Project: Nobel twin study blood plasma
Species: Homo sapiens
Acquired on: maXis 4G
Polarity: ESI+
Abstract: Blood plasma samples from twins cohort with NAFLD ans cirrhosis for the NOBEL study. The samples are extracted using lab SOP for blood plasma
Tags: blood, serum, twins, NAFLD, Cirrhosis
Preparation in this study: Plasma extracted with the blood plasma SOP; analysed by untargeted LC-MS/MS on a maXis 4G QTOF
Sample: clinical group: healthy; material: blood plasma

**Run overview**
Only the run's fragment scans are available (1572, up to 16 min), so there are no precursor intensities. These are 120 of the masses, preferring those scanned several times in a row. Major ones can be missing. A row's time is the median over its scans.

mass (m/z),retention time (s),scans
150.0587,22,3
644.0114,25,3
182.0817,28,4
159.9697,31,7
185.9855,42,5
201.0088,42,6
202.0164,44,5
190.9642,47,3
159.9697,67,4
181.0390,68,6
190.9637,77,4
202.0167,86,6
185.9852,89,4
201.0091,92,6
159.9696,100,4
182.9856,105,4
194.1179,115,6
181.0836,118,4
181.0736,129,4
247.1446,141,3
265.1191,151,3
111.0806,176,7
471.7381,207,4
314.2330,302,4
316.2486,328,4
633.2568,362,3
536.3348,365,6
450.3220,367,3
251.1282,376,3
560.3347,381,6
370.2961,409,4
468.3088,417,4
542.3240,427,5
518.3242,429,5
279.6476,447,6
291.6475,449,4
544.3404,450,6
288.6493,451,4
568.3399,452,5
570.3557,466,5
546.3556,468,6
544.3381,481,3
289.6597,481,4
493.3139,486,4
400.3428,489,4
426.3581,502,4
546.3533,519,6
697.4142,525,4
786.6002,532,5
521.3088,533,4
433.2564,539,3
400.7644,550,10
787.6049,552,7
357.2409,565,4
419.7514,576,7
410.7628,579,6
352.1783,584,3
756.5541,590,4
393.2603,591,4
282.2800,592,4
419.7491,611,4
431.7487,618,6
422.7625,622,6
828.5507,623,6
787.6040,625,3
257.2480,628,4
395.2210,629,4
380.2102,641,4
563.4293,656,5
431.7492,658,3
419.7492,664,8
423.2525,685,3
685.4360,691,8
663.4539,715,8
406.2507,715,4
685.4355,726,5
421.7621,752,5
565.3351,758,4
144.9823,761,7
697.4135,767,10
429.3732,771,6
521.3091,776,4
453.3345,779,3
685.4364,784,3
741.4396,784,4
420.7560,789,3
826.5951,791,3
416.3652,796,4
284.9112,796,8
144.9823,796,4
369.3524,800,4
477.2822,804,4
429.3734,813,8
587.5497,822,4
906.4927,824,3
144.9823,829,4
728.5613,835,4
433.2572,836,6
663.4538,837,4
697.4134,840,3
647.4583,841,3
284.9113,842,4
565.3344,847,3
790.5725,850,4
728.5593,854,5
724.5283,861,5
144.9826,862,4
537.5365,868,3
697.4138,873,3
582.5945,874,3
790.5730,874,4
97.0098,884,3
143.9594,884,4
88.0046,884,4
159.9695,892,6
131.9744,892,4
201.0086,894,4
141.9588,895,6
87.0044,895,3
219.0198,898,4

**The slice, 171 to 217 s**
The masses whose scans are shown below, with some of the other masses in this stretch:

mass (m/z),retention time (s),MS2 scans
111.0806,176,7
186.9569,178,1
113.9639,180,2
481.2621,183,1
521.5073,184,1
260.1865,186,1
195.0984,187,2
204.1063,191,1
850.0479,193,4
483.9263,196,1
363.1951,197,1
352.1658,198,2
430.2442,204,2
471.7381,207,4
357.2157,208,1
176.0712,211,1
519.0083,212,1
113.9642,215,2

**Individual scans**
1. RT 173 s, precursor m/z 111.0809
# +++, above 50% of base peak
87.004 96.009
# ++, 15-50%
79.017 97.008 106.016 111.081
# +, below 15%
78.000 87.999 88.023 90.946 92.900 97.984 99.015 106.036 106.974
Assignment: No annotation.

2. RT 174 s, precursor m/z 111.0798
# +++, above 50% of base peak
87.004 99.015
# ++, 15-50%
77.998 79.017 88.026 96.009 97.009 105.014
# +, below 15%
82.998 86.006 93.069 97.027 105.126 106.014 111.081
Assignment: No confident match or formula.

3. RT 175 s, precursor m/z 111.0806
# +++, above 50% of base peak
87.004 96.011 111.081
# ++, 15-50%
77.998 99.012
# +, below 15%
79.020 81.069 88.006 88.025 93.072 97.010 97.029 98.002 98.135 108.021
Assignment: Tentative composition C7H11O+. This spectrum alone may not be enough to confirm it. Some main peaks are unassigned, so the spectrum may be mixed.

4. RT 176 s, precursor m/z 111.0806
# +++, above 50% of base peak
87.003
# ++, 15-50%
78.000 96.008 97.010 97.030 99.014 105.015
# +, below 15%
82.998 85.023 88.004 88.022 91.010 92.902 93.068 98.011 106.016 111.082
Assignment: Tentative composition C7H11O+. This spectrum alone may not be enough to confirm it. Some main peaks are unassigned, so the spectrum may be mixed.

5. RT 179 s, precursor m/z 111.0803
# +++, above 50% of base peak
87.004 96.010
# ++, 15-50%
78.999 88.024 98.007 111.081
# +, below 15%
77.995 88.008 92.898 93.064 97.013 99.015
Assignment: Tentative composition C7H11O+. This spectrum alone may not be enough to confirm it. Some main peaks are unassigned, so the spectrum may be mixed.

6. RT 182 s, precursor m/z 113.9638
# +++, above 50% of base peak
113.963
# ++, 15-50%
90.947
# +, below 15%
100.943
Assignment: Reads as iron adduct ion (FeC2H4NO+). A better scan would help confirm this.

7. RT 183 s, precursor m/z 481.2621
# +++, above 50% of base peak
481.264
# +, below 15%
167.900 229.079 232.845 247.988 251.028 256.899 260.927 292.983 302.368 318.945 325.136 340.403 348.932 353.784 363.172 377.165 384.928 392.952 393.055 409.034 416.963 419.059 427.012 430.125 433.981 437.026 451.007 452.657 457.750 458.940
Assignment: Tentative composition C20H42NaO11+. This ion alone may not settle the call. Some main peaks are unassigned, so the spectrum may be mixed.

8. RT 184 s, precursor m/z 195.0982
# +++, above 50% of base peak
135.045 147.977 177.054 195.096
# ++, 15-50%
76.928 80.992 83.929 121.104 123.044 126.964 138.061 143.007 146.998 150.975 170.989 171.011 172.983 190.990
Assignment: Tentative composition C9H16NaO3+. A better scan would help confirm this.

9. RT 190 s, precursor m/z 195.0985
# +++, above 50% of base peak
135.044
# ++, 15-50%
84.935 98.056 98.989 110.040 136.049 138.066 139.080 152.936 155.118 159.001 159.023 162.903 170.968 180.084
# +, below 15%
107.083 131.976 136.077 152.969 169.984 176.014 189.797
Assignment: Tentative composition C9H16NaO3+. A better scan would help confirm this. Some main peaks are unassigned, so the spectrum may be mixed.

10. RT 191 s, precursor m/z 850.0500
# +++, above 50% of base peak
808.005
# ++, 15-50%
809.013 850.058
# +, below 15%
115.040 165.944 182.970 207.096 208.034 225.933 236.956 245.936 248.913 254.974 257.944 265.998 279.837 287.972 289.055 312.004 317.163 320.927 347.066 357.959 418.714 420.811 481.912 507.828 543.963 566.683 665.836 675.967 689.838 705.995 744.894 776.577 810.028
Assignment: Mass differences fit C3H6 to 808.005.

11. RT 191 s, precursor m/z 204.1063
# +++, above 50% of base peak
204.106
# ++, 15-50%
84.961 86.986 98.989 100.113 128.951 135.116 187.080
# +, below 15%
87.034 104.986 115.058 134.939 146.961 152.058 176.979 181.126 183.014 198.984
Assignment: Composition C9H18NO2S+; not identified further. A better scan would help confirm this.

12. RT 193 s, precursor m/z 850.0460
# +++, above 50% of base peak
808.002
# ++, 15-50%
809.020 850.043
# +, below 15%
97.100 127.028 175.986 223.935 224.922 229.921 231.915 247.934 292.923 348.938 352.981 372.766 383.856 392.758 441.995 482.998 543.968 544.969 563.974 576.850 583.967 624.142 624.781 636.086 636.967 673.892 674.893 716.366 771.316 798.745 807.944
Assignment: Mass differences fit C3H6 to 808.002.

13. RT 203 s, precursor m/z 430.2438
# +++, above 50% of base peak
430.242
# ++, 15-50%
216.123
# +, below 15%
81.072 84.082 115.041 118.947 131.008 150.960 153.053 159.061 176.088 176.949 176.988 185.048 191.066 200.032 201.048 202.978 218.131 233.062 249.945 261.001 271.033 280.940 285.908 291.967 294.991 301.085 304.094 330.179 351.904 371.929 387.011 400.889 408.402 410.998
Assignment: Tentative composition C21H36NO8+. A better scan would help confirm this.

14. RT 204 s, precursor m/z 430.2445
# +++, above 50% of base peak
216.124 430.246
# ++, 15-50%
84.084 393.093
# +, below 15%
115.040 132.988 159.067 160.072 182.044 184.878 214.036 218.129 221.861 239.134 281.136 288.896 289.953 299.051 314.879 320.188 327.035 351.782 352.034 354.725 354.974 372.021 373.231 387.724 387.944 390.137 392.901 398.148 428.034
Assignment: Composition C21H36NO8+; not identified further. A better scan would help confirm this.

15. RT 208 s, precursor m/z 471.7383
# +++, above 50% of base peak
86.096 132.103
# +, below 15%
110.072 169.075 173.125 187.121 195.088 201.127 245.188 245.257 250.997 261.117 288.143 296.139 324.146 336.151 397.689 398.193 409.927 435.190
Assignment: Not annotated.

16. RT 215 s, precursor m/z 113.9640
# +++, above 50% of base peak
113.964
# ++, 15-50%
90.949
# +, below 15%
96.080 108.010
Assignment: Reads as iron adduct ion (FeC2H4NO+). A better scan would help confirm this.

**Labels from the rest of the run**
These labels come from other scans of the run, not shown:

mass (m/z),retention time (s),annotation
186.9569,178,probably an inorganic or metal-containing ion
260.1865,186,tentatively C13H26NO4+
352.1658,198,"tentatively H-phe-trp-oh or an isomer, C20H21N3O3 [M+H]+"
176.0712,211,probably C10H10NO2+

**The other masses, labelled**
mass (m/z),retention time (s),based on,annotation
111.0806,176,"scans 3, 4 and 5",tentatively C7H11O+ (the spectrum may be mixed)
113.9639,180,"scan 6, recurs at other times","probably an iron adduct ion (perhaps background, or a peak's tail)"
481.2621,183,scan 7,tentatively C20H42NaO11+ (the spectrum may be mixed)
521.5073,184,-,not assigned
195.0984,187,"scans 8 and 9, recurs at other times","tentatively C9H16NaO3+ (perhaps background, or a peak's tail)"
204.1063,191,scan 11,probably C9H18NO2S+
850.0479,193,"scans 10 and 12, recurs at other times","not assigned (perhaps background, or a peak's tail)"
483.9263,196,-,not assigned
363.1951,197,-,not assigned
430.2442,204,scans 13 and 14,tentatively C21H36NO8+
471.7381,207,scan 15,not assigned
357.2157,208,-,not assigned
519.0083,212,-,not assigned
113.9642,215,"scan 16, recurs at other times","probably an iron adduct ion (perhaps background, or a peak's tail)"